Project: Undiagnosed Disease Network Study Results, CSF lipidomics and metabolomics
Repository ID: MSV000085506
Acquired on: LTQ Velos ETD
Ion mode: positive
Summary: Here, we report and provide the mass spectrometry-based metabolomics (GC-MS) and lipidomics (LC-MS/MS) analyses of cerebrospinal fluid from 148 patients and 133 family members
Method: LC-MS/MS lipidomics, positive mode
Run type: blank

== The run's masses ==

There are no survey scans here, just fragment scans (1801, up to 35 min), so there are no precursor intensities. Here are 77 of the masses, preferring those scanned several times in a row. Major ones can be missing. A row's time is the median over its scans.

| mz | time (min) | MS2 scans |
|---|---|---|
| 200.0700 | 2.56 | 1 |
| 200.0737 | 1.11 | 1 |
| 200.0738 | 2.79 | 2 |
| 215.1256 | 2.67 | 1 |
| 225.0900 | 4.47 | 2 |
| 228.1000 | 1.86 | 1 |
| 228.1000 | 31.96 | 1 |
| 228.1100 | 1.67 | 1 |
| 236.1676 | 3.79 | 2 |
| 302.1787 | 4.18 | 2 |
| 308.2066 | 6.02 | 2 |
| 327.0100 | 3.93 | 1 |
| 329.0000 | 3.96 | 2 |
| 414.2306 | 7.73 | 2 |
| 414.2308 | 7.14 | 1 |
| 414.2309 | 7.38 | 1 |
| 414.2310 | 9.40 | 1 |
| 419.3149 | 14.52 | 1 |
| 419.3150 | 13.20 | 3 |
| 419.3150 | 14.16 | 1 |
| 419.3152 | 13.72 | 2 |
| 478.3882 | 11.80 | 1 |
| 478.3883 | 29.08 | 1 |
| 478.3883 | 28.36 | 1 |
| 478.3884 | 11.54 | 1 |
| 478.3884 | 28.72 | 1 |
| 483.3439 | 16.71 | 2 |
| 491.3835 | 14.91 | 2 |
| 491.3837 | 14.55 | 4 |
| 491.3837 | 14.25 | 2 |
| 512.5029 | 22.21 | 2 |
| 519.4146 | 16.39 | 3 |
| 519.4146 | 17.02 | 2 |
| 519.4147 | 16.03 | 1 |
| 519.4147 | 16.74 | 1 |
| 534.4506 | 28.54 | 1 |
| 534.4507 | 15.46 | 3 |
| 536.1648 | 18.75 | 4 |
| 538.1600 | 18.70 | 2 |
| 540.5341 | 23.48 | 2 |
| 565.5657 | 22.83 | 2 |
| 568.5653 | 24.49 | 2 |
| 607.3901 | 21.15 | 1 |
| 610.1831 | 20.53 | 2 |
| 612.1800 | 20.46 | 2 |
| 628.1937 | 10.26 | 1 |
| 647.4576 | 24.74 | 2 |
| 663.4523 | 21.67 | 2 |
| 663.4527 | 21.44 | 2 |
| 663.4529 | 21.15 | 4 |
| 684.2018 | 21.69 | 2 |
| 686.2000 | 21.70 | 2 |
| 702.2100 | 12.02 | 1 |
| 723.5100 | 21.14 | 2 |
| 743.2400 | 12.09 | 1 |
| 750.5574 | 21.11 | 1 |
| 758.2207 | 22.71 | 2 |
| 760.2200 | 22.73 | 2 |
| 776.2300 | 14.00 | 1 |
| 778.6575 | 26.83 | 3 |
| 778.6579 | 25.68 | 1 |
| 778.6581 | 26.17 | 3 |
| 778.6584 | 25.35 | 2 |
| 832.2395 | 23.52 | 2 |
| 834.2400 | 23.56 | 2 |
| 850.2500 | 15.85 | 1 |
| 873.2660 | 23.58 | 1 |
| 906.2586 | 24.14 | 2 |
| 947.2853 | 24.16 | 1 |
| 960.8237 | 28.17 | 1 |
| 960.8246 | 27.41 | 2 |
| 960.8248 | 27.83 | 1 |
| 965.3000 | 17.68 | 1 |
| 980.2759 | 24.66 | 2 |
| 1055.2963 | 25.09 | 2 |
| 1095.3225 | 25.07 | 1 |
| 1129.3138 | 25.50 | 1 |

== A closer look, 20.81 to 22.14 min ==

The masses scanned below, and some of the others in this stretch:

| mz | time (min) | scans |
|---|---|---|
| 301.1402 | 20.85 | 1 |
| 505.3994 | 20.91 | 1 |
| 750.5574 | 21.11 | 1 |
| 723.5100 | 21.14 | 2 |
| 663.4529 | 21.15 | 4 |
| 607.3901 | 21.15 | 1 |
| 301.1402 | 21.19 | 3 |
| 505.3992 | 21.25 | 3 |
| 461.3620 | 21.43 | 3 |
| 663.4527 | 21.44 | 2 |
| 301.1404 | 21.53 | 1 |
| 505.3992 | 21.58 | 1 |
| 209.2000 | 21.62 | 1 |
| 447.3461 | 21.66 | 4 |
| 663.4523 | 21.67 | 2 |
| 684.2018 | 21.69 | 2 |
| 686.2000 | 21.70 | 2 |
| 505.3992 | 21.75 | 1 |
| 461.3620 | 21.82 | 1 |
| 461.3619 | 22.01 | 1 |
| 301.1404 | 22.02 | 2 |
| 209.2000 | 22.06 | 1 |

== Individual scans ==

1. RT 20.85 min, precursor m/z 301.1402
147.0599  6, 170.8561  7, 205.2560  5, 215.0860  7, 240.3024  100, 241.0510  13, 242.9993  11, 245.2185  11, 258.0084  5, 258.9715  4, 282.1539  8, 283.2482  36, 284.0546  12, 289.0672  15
The ion is C16H22NaO4+. This ion alone may not settle the call.

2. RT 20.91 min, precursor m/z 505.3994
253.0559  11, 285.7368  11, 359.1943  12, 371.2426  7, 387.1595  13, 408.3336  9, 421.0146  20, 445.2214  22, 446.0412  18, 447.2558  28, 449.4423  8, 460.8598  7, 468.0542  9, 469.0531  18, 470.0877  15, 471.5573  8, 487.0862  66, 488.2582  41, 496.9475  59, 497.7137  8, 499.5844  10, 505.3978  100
Ion formula probably C30H53N2O4+. A better scan would help confirm this. Some main peaks are unassigned, so the spectrum may be mixed.

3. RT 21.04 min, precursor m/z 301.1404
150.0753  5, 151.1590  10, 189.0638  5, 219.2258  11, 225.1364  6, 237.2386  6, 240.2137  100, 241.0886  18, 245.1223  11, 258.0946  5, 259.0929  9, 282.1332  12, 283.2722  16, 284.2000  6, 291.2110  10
The ion is C16H22NaO4+. This ion alone may not settle the call.

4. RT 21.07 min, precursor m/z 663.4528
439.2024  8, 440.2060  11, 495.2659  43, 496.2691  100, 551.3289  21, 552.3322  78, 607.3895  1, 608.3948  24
Likely Tris(2,4-di-tert-butylphenyl)phosphate, CC(C)(C)c1ccc(OP(=O)(Oc2ccc(C(C)(C)C)cc2C(C)(C)C)Oc2ccc(C(C)(C)C)cc2C(C)(C)C)c(C(C)(C)C)c1 (C42H63O4P, [M+H]+).

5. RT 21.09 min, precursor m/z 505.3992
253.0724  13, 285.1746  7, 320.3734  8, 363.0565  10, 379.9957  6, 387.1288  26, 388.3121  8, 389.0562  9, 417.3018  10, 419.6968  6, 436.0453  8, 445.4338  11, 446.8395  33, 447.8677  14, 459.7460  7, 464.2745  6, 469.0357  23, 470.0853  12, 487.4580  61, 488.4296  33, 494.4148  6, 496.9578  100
Ion formula probably C30H53N2O4+. A better scan would help confirm this. Some main peaks are unassigned, so the spectrum may be mixed.

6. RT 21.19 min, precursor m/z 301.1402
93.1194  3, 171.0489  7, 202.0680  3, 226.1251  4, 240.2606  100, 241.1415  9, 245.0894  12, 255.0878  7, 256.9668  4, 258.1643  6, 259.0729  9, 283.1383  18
The ion is C16H22NaO4+. This ion alone may not settle the call.

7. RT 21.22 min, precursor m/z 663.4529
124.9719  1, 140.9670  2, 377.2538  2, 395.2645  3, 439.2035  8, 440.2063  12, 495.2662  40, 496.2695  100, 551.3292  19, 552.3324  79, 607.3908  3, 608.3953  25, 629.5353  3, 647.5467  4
Likely Tris(2,4-di-tert-butylphenyl)phosphate, CC(C)(C)c1ccc(OP(=O)(Oc2ccc(C(C)(C)C)cc2C(C)(C)C)Oc2ccc(C(C)(C)C)cc2C(C)(C)C)c(C(C)(C)C)c1 (C42H63O4P, [M+H]+).

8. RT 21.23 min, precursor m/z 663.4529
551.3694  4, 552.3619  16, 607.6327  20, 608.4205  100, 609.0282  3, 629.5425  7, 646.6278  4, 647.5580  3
The ion is C42H64O4P+. A better scan would help confirm this.

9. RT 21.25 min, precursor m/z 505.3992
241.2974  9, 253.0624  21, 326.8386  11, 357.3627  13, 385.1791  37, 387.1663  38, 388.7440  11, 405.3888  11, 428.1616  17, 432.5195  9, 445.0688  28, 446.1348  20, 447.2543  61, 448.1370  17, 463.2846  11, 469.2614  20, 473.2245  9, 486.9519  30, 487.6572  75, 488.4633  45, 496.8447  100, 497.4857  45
Ion formula probably C30H53N2O4+. A better scan would help confirm this. Some main peaks are unassigned, so the spectrum may be mixed.

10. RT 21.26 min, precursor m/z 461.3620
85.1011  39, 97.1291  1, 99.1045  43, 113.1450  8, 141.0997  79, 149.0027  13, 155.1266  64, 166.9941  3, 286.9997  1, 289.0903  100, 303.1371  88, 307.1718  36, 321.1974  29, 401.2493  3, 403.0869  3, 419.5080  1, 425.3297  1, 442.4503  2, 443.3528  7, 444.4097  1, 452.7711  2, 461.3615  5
Ion formula probably C29H49O4+. A better scan would help confirm this. Some main peaks are unassigned, so the spectrum may be mixed.

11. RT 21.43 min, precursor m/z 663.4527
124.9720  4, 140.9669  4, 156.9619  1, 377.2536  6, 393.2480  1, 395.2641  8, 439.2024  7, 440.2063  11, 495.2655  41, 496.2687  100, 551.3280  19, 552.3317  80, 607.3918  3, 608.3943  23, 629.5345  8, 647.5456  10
[M+H]+ of C42H63O4P; best candidate, uncertain: Tris(2,4-di-tert-butylphenyl)phosphate, CC(C)(C)c1ccc(OP(=O)(Oc2ccc(C(C)(C)C)cc2C(C)(C)C)Oc2ccc(C(C)(C)C)cc2C(C)(C)C)c(C(C)(C)C)c1.

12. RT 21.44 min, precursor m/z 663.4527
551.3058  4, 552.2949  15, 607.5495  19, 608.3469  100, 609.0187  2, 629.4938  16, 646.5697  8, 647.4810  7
The ion is C42H64O4P+. A better scan would help confirm this. Some main peaks are unassigned, so the spectrum may be mixed.

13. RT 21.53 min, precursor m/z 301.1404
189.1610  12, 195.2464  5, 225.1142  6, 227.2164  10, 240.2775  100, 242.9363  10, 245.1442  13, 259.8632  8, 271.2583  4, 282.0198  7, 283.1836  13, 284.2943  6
Ion formula probably C16H22NaO4+. A better scan would help confirm this.

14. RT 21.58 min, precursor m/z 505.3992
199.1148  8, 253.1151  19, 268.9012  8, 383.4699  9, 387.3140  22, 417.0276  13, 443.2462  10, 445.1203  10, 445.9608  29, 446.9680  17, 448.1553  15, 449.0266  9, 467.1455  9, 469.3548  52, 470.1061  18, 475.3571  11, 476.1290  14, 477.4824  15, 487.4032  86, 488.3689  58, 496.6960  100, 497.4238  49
Ion formula probably C30H53N2O4+. A better scan would help confirm this.

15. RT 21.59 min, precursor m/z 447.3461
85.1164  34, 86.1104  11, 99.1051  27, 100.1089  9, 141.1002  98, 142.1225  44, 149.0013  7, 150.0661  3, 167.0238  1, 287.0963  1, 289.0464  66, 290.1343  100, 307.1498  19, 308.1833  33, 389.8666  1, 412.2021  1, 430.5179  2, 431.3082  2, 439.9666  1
Ion formula probably C28H47O4+. A better scan would help confirm this. Some main peaks are unassigned, so the spectrum may be mixed.

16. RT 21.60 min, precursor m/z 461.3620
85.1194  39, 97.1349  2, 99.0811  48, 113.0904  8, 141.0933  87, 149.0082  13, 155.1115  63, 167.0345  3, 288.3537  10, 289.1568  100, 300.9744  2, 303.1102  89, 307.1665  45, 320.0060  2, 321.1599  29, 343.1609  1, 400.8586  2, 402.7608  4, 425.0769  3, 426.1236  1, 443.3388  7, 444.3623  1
Ion formula probably C29H49O4+. A better scan would help confirm this. Some main peaks are unassigned, so the spectrum may be mixed.

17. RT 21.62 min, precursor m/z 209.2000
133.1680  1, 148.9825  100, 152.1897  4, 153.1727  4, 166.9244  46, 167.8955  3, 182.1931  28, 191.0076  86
Ion formula probably C13H25N2+. A better scan would help confirm this. Some main peaks are unassigned, so the spectrum may be mixed.

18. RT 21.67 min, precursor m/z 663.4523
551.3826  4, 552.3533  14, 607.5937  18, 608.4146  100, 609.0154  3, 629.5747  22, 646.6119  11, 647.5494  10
Likely Tris(2,4-di-tert-butylphenyl)phosphate, CC(C)(C)c1ccc(OP(=O)(Oc2ccc(C(C)(C)C)cc2C(C)(C)C)Oc2ccc(C(C)(C)C)cc2C(C)(C)C)c(C(C)(C)C)c1 (C42H63O4P, [M+H]+). A better scan would help confirm this. (p = 0.77).
Chance of each structure for C42H63O4P [M+H]+:
- Tris(2,4-di-tert-butylphenyl)phosphate, CC(C)(C)c1ccc(OP(=O)(Oc2ccc(C(C)(C)C)cc2C(C)(C)C)Oc2ccc(C(C)(C)C)cc2C(C)(C)C)c(C(C)(C)C)c1 0.77
- none of these 0.23

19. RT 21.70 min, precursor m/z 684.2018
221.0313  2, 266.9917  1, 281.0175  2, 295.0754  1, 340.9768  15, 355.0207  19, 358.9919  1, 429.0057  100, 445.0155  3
Reads as siloxane background ion. A better scan would help confirm this. (p = 0.93)

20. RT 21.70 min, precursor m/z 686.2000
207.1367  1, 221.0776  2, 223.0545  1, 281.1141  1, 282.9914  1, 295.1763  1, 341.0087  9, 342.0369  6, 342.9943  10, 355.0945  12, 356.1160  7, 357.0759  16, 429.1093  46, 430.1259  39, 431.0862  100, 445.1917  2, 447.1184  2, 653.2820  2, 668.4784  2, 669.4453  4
Reads as siloxane background ion. A better scan would help confirm this. (p = 0.93)

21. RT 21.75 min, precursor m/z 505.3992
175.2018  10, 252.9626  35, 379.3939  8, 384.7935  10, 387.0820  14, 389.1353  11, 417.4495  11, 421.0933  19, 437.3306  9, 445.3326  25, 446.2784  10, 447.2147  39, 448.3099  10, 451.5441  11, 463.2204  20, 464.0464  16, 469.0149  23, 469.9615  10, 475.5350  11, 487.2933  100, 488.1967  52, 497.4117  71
Ion formula probably C30H53N2O4+. A better scan would help confirm this. Some main peaks are unassigned, so the spectrum may be mixed.

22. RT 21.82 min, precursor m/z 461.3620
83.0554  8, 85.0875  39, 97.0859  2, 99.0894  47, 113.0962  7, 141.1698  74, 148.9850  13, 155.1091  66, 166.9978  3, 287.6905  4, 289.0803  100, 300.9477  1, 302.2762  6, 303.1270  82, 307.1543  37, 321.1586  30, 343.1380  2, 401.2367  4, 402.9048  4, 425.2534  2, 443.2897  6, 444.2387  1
Ion formula probably C29H49O4+. A better scan would help confirm this. Some main peaks are unassigned, so the spectrum may be mixed.

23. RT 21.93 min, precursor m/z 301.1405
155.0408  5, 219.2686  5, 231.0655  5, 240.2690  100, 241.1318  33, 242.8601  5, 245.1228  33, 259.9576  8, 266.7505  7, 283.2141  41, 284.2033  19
Ion formula probably C16H22NaO4+. A better scan would help confirm this.

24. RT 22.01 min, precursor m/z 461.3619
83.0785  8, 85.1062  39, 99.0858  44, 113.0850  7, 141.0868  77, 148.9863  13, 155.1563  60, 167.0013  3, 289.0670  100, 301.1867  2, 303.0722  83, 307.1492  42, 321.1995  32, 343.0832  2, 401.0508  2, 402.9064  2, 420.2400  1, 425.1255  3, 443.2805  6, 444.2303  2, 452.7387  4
The ion is C29H49O4+. A better scan would help confirm this. Some main peaks are unassigned, so the spectrum may be mixed.

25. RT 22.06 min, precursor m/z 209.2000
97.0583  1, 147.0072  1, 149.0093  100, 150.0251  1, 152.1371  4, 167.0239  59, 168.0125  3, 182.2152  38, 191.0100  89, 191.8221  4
Ion formula probably C13H25N2+. A better scan would help confirm this. Some main peaks are unassigned, so the spectrum may be mixed.

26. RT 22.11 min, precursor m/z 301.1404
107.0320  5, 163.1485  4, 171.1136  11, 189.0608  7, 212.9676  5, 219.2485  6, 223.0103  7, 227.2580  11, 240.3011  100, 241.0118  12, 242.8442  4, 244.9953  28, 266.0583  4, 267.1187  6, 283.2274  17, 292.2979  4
Ion formula probably C16H22NaO4+. A better scan would help confirm this.

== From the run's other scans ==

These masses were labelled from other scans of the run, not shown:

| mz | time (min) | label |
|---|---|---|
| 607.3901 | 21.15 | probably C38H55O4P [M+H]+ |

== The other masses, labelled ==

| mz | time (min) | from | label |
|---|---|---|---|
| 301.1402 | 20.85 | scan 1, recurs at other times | probably C16H22NaO4+ (perhaps background, or a peak's tail) |
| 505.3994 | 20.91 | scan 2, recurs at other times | tentatively C30H53N2O4+ (the spectrum may be mixed) (perhaps background, or a peak's tail) |
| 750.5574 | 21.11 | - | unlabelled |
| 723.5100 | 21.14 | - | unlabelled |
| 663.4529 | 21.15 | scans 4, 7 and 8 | likely Tris(2,4-di-tert-butylphenyl)phosphate, C42H63O4P [M+H]+, usually a lab contaminant |
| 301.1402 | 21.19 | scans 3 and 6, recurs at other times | probably C16H22NaO4+ (perhaps background, or a peak's tail) |
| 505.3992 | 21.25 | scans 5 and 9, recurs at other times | tentatively C30H53N2O4+ (the spectrum may be mixed) (perhaps background, or a peak's tail) |
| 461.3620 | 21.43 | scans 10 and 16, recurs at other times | tentatively C29H49O4+ (the spectrum may be mixed) (perhaps background, or a peak's tail) |
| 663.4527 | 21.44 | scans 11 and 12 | tentatively Tris(2,4-di-tert-butylphenyl)phosphate, C42H63O4P [M+H]+, usually a lab contaminant |
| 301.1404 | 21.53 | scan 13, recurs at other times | tentatively C16H22NaO4+ (perhaps background, or a peak's tail) |
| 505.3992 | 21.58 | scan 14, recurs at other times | tentatively C30H53N2O4+ (perhaps background, or a peak's tail) |
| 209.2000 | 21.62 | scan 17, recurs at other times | tentatively C13H25N2+ (the spectrum may be mixed) (perhaps background, or a peak's tail) |
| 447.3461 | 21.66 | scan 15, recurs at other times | tentatively C28H47O4+ (the spectrum may be mixed) (perhaps background, or a peak's tail) |
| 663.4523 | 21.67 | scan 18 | likely Tris(2,4-di-tert-butylphenyl)phosphate, C42H63O4P [M+H]+, usually a lab contaminant |
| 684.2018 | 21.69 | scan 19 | probably a siloxane background ion |
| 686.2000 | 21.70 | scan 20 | probably a siloxane background ion |
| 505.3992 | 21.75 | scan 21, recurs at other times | tentatively C30H53N2O4+ (the spectrum may be mixed) (perhaps background, or a peak's tail) |
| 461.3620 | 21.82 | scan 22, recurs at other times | tentatively C29H49O4+ (the spectrum may be mixed) (perhaps background, or a peak's tail) |
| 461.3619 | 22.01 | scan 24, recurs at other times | probably C29H49O4+ (the spectrum may be mixed) (perhaps background, or a peak's tail) |
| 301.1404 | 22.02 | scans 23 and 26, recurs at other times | tentatively C16H22NaO4+ (perhaps background, or a peak's tail) |
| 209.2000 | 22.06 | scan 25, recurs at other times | tentatively C13H25N2+ (the spectrum may be mixed) (perhaps background, or a peak's tail) |